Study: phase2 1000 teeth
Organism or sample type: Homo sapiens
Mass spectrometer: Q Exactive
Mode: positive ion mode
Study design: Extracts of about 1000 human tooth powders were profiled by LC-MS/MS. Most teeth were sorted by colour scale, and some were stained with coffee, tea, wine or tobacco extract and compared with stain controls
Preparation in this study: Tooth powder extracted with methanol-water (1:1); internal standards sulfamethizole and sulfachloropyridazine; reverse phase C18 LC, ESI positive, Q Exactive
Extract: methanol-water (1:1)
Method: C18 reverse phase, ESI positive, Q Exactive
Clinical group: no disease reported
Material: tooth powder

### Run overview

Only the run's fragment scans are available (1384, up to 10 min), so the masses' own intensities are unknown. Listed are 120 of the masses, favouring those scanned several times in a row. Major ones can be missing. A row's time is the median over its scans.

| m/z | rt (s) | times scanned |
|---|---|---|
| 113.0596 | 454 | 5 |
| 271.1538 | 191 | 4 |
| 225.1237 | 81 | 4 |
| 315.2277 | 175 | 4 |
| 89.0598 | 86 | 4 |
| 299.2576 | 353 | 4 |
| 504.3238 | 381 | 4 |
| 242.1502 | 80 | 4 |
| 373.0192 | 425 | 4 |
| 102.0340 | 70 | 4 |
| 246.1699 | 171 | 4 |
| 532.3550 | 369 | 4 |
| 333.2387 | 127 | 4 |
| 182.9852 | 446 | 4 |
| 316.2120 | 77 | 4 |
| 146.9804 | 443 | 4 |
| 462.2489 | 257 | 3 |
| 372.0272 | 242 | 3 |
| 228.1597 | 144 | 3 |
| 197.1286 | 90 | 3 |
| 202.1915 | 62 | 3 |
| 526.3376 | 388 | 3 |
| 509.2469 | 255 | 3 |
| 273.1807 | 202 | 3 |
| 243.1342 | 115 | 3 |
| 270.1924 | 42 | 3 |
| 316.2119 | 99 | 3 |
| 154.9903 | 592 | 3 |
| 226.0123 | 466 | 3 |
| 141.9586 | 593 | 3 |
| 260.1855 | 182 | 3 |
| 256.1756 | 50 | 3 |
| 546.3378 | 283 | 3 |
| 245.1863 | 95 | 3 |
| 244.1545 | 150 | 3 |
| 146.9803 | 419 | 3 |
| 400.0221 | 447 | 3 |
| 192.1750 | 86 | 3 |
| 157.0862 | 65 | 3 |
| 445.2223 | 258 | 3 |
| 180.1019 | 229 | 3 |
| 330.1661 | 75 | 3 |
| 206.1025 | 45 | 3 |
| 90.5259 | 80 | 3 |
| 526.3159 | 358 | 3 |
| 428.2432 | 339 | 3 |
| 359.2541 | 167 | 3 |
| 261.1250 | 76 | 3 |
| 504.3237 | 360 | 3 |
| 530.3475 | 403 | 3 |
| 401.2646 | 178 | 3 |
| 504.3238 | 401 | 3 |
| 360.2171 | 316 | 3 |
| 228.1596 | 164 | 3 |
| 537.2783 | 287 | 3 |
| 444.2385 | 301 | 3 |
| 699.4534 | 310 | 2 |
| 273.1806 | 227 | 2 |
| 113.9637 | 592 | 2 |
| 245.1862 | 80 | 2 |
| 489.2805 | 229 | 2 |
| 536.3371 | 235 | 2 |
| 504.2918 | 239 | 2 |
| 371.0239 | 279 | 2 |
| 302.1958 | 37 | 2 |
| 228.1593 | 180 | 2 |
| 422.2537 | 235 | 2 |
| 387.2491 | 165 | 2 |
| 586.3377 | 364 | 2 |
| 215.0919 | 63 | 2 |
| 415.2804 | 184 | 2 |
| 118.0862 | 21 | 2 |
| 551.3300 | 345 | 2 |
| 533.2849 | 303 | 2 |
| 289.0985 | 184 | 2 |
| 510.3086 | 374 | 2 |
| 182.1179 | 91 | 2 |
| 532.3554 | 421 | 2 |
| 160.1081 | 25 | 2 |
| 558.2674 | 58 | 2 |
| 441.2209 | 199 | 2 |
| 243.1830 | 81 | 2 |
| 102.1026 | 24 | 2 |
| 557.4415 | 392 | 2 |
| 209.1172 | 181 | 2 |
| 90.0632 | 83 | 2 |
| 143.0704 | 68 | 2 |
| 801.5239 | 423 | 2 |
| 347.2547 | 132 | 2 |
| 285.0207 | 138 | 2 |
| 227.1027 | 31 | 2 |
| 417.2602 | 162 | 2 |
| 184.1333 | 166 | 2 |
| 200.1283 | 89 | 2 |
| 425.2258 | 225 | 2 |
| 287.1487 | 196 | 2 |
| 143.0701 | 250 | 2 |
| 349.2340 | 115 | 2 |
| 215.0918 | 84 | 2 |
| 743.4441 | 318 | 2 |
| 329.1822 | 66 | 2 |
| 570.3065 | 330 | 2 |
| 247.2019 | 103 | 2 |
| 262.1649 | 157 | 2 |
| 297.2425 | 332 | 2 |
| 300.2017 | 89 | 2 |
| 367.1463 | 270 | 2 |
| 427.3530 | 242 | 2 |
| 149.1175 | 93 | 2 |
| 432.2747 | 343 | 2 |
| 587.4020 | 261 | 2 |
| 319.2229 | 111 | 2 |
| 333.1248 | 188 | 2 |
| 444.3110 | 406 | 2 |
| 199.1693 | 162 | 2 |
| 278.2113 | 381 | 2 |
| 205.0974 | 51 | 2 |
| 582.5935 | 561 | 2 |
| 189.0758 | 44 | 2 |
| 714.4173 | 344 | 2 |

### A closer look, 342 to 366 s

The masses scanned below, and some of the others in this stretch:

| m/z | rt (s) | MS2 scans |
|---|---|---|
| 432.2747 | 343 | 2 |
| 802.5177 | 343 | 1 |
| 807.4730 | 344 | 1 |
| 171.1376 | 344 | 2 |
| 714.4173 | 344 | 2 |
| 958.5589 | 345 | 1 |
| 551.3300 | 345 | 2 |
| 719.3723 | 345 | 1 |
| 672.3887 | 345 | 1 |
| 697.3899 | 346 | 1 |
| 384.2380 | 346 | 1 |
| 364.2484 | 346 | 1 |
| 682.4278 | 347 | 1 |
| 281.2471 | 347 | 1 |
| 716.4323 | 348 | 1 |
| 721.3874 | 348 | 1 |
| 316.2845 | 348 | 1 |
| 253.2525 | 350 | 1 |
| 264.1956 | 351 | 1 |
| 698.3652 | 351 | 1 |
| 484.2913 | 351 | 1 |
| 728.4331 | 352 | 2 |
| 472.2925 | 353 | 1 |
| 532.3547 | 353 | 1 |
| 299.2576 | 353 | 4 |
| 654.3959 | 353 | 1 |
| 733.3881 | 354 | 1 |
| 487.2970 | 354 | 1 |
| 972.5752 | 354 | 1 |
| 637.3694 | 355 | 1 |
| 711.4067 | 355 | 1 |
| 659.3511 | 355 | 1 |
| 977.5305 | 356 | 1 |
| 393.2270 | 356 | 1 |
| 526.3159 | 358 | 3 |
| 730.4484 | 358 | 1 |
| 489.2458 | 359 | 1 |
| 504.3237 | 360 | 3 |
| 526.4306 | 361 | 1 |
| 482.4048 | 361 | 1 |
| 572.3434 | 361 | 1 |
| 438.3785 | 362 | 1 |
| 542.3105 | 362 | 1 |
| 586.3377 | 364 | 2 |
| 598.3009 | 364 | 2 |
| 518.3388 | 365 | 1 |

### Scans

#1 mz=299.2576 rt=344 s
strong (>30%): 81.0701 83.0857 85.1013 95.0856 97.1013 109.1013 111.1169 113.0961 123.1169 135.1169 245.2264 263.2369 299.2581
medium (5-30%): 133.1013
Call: Ion formula C18H35O3+; adduct and structure open.
Assigned peaks: 299.2581 precursor; 263.2369 C18H31O+ (loss of 2 H2O); 245.2264 C18H29+ (loss of 3 H2O); 135.1169 C10H15+; 133.1013 C10H13+; 123.1169 C9H15+ (loss of C9H20O3); 113.0961 C7H13O+ (loss of C11H22O2); 111.1169 C8H15+ (loss of C10H20O3); 109.1013 C8H13+ (loss of C10H22O3); 97.1013 C7H13+; 95.0856 C7H11+; 85.1013 C6H13+; 83.0857 C6H11+; 81.0701 C6H9+

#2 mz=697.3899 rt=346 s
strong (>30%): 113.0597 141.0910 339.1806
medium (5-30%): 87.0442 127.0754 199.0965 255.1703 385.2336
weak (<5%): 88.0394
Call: By mass alone: 87.0442 C4H7O2+. Candidate ion formulas, none certain: C35H57N2O12+, score 0.18. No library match.

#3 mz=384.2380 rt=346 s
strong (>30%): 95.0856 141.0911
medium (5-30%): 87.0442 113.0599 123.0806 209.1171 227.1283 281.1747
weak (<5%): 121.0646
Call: Ion formula C20H34NO6+; adduct and structure open.
Assigned peaks: 281.1747 C16H25O4+ (loss of C4H9NO2); 227.1283 C12H19O4+ (loss of C8H15NO2); 209.1171 C12H17O3+ (loss of C8H17NO3); 141.0911 C8H13O2+; 123.0806 C8H11O+; 113.0599 C6H9O2+; 95.0856 C7H11+; 87.0442 C4H7O2+

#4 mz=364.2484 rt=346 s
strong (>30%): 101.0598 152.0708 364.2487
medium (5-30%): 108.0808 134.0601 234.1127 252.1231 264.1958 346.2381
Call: Likely formula C21H33NO4 ([M+H]+, ion C21H34NO4+).
Assigned peaks: 364.2487 precursor; 346.2381 C21H32NO3+ (loss of H2O); 264.1958 C16H26NO2+ (loss of C5H8O2); 252.1231 C13H18NO4+ (loss of C8H16); 234.1127 C13H16NO3+ (loss of C8H18O); 152.0708 C8H10NO2+; 134.0601 C8H8NO+; 108.0808 C7H10N+; 101.0598 C5H9O2+

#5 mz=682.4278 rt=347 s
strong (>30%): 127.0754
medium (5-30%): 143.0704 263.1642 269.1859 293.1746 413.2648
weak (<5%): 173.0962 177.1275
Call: Candidate ion formulas, none certain: C35H60N3O10+, score 0.17. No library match.

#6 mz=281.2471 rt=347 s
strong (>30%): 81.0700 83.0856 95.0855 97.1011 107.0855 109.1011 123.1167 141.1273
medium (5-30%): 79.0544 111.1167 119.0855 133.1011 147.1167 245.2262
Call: Ion formula C18H33O2+; adduct and structure open.
Assigned peaks: 245.2262 C18H29+ (loss of 2 H2O); 147.1167 C11H15+; 141.1273 C9H17O+ (loss of C9H16O); 133.1011 C10H13+; 123.1167 C9H15+ (loss of C9H18O2); 119.0855 C9H11+; 111.1167 C8H15+ (loss of C10H18O2); 109.1011 C8H13+ (loss of C10H20O2); 107.0855 C8H11+ (loss of C10H22O2); 97.1011 C7H13+ (loss of C11H20O2); 95.0855 C7H11+ (loss of C11H22O2); 83.0856 C6H11+ (loss of C12H22O2); 81.0700 C6H9+; 79.0544 C6H7+

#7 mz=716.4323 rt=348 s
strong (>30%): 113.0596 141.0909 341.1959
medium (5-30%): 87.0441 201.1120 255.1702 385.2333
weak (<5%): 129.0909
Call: By mass alone: 87.0441 C4H7O2+. Candidate ion formulas, none certain: C35H62N3O12+, score 0.08. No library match.

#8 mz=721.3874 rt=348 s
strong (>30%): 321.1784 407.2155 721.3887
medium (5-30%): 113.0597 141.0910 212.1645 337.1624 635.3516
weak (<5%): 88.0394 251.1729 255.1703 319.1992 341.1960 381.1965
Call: By mass alone: 88.0394 C3H6NO2+. No formula scored well. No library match.

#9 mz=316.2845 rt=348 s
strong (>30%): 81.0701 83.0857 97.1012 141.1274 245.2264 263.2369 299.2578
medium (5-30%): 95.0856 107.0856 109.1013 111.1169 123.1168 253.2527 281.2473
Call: Ion formula C18H38NO3+; adduct and structure open.
Assigned peaks: 299.2578 C18H35O3+ (loss of NH3); 281.2473 C18H33O2+ (loss of H2O + NH3); 263.2369 C18H31O+ (loss of 2 H2O + NH3); 253.2527 C17H33O+ (loss of CH5NO2); 245.2264 C18H29+; 141.1274 C9H17O+ (loss of C9H21NO2); 123.1168 C9H15+; 111.1169 C8H15+; 109.1013 C8H13+; 107.0856 C8H11+; 97.1012 C7H13+; 95.0856 C7H11+; 83.0857 C6H11+; 81.0701 C6H9+

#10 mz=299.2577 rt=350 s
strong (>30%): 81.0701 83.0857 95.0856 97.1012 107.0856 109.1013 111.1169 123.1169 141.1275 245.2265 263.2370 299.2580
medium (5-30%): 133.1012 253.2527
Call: Ion formula C18H35O3+; adduct and structure open.
Assigned peaks: 299.2580 precursor; 263.2370 C18H31O+ (loss of 2 H2O); 253.2527 C17H33O+ (loss of CH2O2); 245.2265 C18H29+ (loss of 3 H2O); 141.1275 C9H17O+ (loss of C9H18O2); 133.1012 C10H13+; 123.1169 C9H15+ (loss of C9H20O3); 111.1169 C8H15+ (loss of C10H20O3); 109.1013 C8H13+ (loss of C10H22O3); 107.0856 C8H11+; 97.1012 C7H13+; 95.0856 C7H11+; 83.0857 C6H11+; 81.0701 C6H9+

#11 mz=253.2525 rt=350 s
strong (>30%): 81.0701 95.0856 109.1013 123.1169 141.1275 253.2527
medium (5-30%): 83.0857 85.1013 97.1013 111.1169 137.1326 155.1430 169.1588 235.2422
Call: Ion formula C17H33O+; adduct and structure open.
Assigned peaks: 253.2527 precursor; 235.2422 C17H31+ (loss of H2O); 169.1588 C11H21O+ (loss of C6H12); 155.1430 C10H19O+ (loss of C7H14); 141.1275 C9H17O+ (loss of C8H16); 137.1326 C10H17+ (loss of C7H16O); 123.1169 C9H15+ (loss of C8H18O); 111.1169 C8H15+ (loss of C9H18O); 109.1013 C8H13+ (loss of C9H20O); 97.1013 C7H13+ (loss of C10H20O); 95.0856 C7H11+ (loss of C10H22O); 85.1013 C6H13+ (loss of C11H20O); 83.0857 C6H11+ (loss of C11H22O); 81.0701 C6H9+ (loss of C11H24O)

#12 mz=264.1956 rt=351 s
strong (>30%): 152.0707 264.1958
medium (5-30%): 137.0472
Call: Likely formula C16H25NO2 ([M+H]+, ion C16H26NO2+).
Assigned peaks: 264.1958 precursor; 152.0707 C8H10NO2+ (loss of C8H16); 137.0472 C7H7NO2+•

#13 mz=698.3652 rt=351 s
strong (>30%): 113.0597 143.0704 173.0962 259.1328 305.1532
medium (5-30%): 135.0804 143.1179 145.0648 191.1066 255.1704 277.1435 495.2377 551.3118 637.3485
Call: Best ion formula, uncertain: C37H52N3O10+.
Assigned peaks: 637.3485 C36H49N2O8+ (loss of CH3NO2); 551.3118 C32H43N2O6+ (loss of C5H9NO4); 495.2377 C29H35O7+; 305.1532 C21H21O2+; 277.1435 C16H21O4+; 259.1328 C16H19O3+; 255.1704 C13H23N2O3+; 191.1066 C12H15O2+; 173.0962 C12H13O+; 145.0648 C10H9O+; 143.1179 C7H15N2O+; 143.0704 C7H11O3+; 135.0804 C9H11O+; 113.0597 C6H9O2+

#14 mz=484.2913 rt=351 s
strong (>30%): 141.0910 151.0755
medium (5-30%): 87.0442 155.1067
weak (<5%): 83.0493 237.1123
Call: Best ion formula, uncertain: C25H42NO8+.
Assigned peaks: 155.1067 C9H15O2+; 151.0755 C9H11O2+; 141.0910 C8H13O2+; 87.0442 C4H7O2+; 83.0493 C5H7O+

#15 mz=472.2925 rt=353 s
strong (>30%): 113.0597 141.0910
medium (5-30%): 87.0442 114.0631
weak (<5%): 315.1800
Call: By mass alone: 87.0442 C4H7O2+. Candidate ion formulas, none certain: C24H42NO8+, score 0.09. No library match.

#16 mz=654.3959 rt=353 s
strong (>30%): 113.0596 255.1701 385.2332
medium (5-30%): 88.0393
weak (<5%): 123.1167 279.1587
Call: Best ion formula, uncertain: C33H56N3O10+.
Assigned peaks: 385.2332 C19H33N2O6+; 255.1701 C13H23N2O3+; 113.0596 C6H9O2+; 88.0393 C3H6NO2+

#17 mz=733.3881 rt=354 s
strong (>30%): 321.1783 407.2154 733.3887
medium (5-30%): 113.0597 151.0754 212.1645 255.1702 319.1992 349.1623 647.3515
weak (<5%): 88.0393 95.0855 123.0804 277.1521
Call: By mass alone: 95.0855 C7H11+, 88.0393 C3H6NO2+. No formula scored well. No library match.

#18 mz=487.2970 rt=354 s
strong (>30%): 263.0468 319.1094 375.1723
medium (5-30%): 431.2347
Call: Tentatively CC(C)(C)c1cc2c(c(C(C)(C)C)c1)OP(=O)(O)Oc1c(cc(C(C)(C)C)cc1C(C)(C)C)C2 (C29H43O4P, [M+H]+).
Assigned peaks: 431.2347 C25H36O4P+ (loss of C4H8); 375.1723 C21H28O4P+ (loss of C8H16); 319.1094 C17H20O4P+ (loss of C12H24); 263.0468 C13H12O4P+
Structure candidates for C29H43O4P [M+H]+, most likely first: CC(C)(C)c1cc2c(c(C(C)(C)C)c1)OP(=O)(O)Oc1c(cc(C(C)(C)C)cc1C(C)(C)C)C2 0.54; CC(C)(C)c1ccc2c(C(C)(C)C)c1Cc1c(C(C)(C)C)ccc(c1C(C)(C)C)OP(=O)(O)O2 0.04; COP1(=O)Oc2c(cc(C(C)(C)C)cc2C(C)(C)C)-c2cc(C(C)(C)C)cc(C(C)(C)C)c2O1 0.04; CC(C)(C)c1cc2c(c(C(C)(C)C)c1)Cc1c(cc(C(C)(C)C)cc1C(C)(C)C)OP(=O)(O)O2 0.04; none of these 0.34

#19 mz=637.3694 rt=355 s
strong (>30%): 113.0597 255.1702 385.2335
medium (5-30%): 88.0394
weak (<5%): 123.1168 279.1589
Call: Likely formula C33H52N2O10 ([M+H]+, ion C33H53N2O10+). This scan alone may not settle the call.
Assigned peaks: 385.2335 C19H33N2O6+; 255.1702 C13H23N2O3+; 113.0597 C6H9O2+; 88.0394 C3H6NO2+

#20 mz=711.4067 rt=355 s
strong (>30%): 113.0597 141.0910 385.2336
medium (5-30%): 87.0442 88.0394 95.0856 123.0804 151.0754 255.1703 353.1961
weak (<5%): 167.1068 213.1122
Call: By mass alone: 95.0856 C7H11+, 88.0394 C3H6NO2+, 87.0442 C4H7O2+. Candidate ion formulas, none certain: C36H59N2O12+, score 0.21. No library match.

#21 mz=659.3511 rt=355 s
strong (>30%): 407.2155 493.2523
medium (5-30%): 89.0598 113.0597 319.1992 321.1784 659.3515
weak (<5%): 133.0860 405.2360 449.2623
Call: Appears at about the same time as scan 19, and together they fit one molecule, C33H52N2O10, as [M+H]+ there and [M+Na]+ here. That would make the ion C33H52N2NaO10+.
Assigned peaks: 659.3515 precursor; 407.2155 C19H32N2NaO6+; 405.2360 C20H34N2NaO5+; 321.1784 C15H26N2NaO4+; 319.1992 C16H28N2NaO3+; 133.0860 C6H13O3+; 113.0597 C6H9O2+; 89.0598 C4H9O2+

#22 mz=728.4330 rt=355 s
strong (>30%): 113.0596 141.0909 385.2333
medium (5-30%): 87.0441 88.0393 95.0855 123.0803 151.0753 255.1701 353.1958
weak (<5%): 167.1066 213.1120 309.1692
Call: By mass alone: 95.0855 C7H11+, 88.0393 C3H6NO2+, 87.0441 C4H7O2+. Candidate ion formulas, none certain: C36H62N3O12+, score 0.15. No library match.

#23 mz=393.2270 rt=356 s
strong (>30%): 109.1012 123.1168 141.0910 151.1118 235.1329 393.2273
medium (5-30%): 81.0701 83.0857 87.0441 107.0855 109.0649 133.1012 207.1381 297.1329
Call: Likely formula C22H32O6 ([M+H]+, ion C22H33O6+).
Assigned peaks: 393.2273 precursor; 297.1329 C15H21O6+ (loss of C7H12); 235.1329 C14H19O3+ (loss of C8H14O3); 207.1381 C13H19O2+ (loss of C9H14O4); 151.1118 C10H15O+; 141.0910 C8H13O2+; 133.1012 C10H13+; 123.1168 C9H15+; 109.1012 C8H13+; 109.0649 C7H9O+; 107.0855 C8H11+; 87.0441 C4H7O2+; 83.0857 C6H11+; 81.0701 C6H9+

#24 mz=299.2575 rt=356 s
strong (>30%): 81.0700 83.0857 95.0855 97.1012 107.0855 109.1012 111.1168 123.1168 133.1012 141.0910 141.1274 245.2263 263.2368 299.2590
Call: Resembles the [M+H]+ spectrum of FA 18:2 (m/z 281.2475); the precursor differs by +H2O. 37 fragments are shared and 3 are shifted. That gives C18H35O3+. Most simply water added: a hydrated form, or a less dehydrated ion of the same compound, position undetermined. The formula is firmer than the structure.
Assigned peaks: 299.2590 precursor; 263.2368 C18H31O+ (loss of 2 H2O); 245.2263 C18H29+ (loss of 3 H2O); 141.1274 C9H17O+ (loss of C9H18O2); 141.0910 C8H13O2+ (loss of C10H22O); 133.1012 C10H13+; 123.1168 C9H15+ (loss of C9H20O3); 111.1168 C8H15+ (loss of C10H20O3); 109.1012 C8H13+ (loss of C10H22O3); 107.0855 C8H11+; 97.1012 C7H13+; 95.0855 C7H11+; 83.0857 C6H11+; 81.0700 C6H9+

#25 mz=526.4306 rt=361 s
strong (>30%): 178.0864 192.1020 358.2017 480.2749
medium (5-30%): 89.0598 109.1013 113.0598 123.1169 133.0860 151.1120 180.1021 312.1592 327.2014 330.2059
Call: Best ion formula, uncertain: C27H60NO8+. This scan alone may not settle the call.
Assigned peaks: 327.2014 C14H31O8+ (loss of C13H29N); 192.1020 C11H14NO2+; 180.1021 C10H14NO2+; 178.0864 C10H12NO2+; 151.1120 C10H15O+; 123.1169 C9H15+; 113.0598 C6H9O2+; 109.1013 C8H13+

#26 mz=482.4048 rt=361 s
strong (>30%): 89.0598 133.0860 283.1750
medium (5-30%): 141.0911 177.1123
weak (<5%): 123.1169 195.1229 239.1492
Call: Likely formula C25H52O7 ([M+NH4]+, ion C25H56NO7+).
Assigned peaks: 283.1750 C12H27O7+ (loss of C13H29N); 239.1492 C10H23O6+; 195.1229 C8H19O5+; 141.0911 C8H13O2+
Structure candidates for C25H52O7 [M+NH4]+, most likely first: CCCCCCCCCCCCCOCCOCCOCCOCCOCCOCCO 0.27; CCCCCCCCCCCC(C)OCCOCCOCCOCCOCCOCCO (in silico) 0.08; none of these 0.65

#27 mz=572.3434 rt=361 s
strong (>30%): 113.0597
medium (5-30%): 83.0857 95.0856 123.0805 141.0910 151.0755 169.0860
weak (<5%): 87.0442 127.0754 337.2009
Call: Likely formula C29H46O10 ([M+NH4]+, ion C29H50NO10+). Likely class: Carboxylic acids and derivatives.
Assigned peaks: 337.2009 C19H29O5+; 169.0860 C9H13O3+; 151.0755 C9H11O2+; 141.0910 C8H13O2+; 123.0805 C8H11O+; 113.0597 C6H9O2+; 95.0856 C7H11+; 83.0857 C6H11+

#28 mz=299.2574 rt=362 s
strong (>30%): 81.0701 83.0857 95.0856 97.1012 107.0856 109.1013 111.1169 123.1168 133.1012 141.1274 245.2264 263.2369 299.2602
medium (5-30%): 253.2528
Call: Level 3: related to FA 18:2, with +H2O (+18.0106 Da). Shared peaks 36, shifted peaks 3. Ion formula C18H35O3+. Suggests water added: a hydrated form, or a less dehydrated ion of the same compound. The link is tentative.
Assigned peaks: 299.2602 precursor; 263.2369 C18H31O+ (loss of 2 H2O); 245.2264 C18H29+ (loss of 3 H2O); 141.1274 C9H17O+ (loss of C9H18O2); 133.1012 C10H13+; 123.1168 C9H15+ (loss of C9H20O3); 111.1169 C8H15+ (loss of C10H20O3); 109.1013 C8H13+ (loss of C10H22O3); 107.0856 C8H11+; 97.1012 C7H13+; 95.0856 C7H11+; 83.0857 C6H11+; 81.0701 C6H9+

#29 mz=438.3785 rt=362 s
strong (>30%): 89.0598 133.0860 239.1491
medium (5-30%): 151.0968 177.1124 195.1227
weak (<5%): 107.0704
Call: Likely formula C23H48O6 ([M+NH4]+, ion C23H52NO6+).
Assigned peaks: 239.1491 C10H23O6+ (loss of C13H29N); 195.1227 C8H19O5+; 151.0968 C6H15O4+
Structure candidates for C23H48O6 [M+NH4]+, most likely first: 2-[2-[2-[2-(2-tridecoxyethoxy)ethoxy]ethoxy]ethoxy]ethanol, CCCCCCCCCCCCCOCCOCCOCCOCCOCCO 0.20; CCCCCCCCCCCC(C)OCCOCCOCCOCCOCCO (in silico) 0.11; none of these 0.69

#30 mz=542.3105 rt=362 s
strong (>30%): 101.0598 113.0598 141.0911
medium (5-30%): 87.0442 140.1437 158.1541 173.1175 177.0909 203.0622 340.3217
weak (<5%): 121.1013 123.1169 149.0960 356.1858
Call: Likely formula C31H40O7 ([M+NH4]+, ion C31H44NO7+). This scan alone may not settle the call.
Assigned peaks: 177.0909 C11H13O2+; 173.1175 C9H17O3+; 158.1541 C9H20NO+; 141.0911 C8H13O2+; 113.0598 C6H9O2+; 101.0598 C5H9O2+; 87.0442 C4H7O2+

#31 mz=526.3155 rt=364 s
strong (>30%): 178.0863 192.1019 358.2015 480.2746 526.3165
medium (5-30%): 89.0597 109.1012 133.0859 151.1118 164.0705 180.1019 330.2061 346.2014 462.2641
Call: Best ion formula, uncertain: C31H44NO6+.
Assigned peaks: 526.3165 precursor; 480.2746 C29H38NO5+ (loss of C2H6O); 462.2641 C29H36NO4+; 358.2015 C21H28NO4+ (loss of C10H16O2); 346.2014 C20H28NO4+ (loss of C11H16O2); 330.2061 C20H28NO3+ (loss of C11H16O3); 192.1019 C11H14NO2+; 180.1019 C10H14NO2+; 178.0863 C10H12NO2+; 164.0705 C9H10NO2+; 151.1118 C10H15O+; 109.1012 C8H13+

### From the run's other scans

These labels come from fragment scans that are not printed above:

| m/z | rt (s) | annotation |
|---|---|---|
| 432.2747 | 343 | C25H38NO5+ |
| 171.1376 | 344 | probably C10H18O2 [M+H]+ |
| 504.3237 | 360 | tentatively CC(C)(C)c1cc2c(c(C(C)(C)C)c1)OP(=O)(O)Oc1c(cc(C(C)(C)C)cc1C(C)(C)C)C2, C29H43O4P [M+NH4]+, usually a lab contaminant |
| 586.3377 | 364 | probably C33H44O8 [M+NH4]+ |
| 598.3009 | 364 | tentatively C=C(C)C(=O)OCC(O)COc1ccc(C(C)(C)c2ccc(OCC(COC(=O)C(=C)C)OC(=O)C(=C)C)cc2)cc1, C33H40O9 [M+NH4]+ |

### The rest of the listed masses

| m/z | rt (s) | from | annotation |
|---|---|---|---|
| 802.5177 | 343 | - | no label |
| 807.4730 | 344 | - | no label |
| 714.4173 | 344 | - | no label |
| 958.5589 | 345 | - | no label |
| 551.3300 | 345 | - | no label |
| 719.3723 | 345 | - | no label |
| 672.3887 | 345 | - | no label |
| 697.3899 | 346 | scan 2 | no label |
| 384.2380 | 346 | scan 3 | C20H34NO6+ |
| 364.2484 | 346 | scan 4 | probably C21H33NO4 [M+H]+ |
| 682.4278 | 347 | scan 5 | no label |
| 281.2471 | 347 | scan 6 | C18H33O2+ |
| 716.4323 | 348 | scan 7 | no label |
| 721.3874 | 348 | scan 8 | no label |
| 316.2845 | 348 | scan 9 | C18H38NO3+ |
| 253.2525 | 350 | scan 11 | C17H33O+ |
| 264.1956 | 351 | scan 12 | probably C16H25NO2 [M+H]+ |
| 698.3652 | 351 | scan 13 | tentatively C37H52N3O10+ |
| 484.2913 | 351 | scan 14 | tentatively C25H42NO8+ |
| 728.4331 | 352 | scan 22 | no label |
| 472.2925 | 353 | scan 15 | no label |
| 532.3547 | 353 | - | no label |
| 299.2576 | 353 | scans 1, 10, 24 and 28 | C18H35O3+ |
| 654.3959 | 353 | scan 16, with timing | probably [M+NH4]+ of the molecule that gives 637.3694 (C33H52N2O10) |
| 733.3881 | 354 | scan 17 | no label |
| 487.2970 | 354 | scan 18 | tentatively CC(C)(C)c1cc2c(c(C(C)(C)C)c1)OP(=O)(O)Oc1c(cc(C(C)(C)C)cc1C(C)(C)C)C2, C29H43O4P [M+H]+, usually a lab contaminant |
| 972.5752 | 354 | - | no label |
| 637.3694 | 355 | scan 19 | probably C33H52N2O10 [M+H]+ |
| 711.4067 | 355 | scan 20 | no label |
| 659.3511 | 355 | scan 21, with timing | probably [M+Na]+ of the molecule that gives 637.3694 (C33H52N2O10) |
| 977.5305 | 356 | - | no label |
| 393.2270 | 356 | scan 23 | probably C22H32O6 [M+H]+ |
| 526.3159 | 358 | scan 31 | tentatively C31H44NO6+ |
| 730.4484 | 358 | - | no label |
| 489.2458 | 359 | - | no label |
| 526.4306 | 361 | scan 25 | tentatively C27H60NO8+ |
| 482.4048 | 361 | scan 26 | probably C25H52O7 [M+NH4]+ |
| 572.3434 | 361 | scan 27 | probably C29H46O10 [M+NH4]+ |
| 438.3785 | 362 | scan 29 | probably C23H48O6 [M+NH4]+ |
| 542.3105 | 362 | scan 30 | probably C31H40O7 [M+NH4]+ |
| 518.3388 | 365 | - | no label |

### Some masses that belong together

- At 355 s, 3 masses probably come from one molecule, C33H52N2O10: 637.3694 [M+H]+, 659.3511 [M+Na]+ and 654.3959 [M+NH4]+.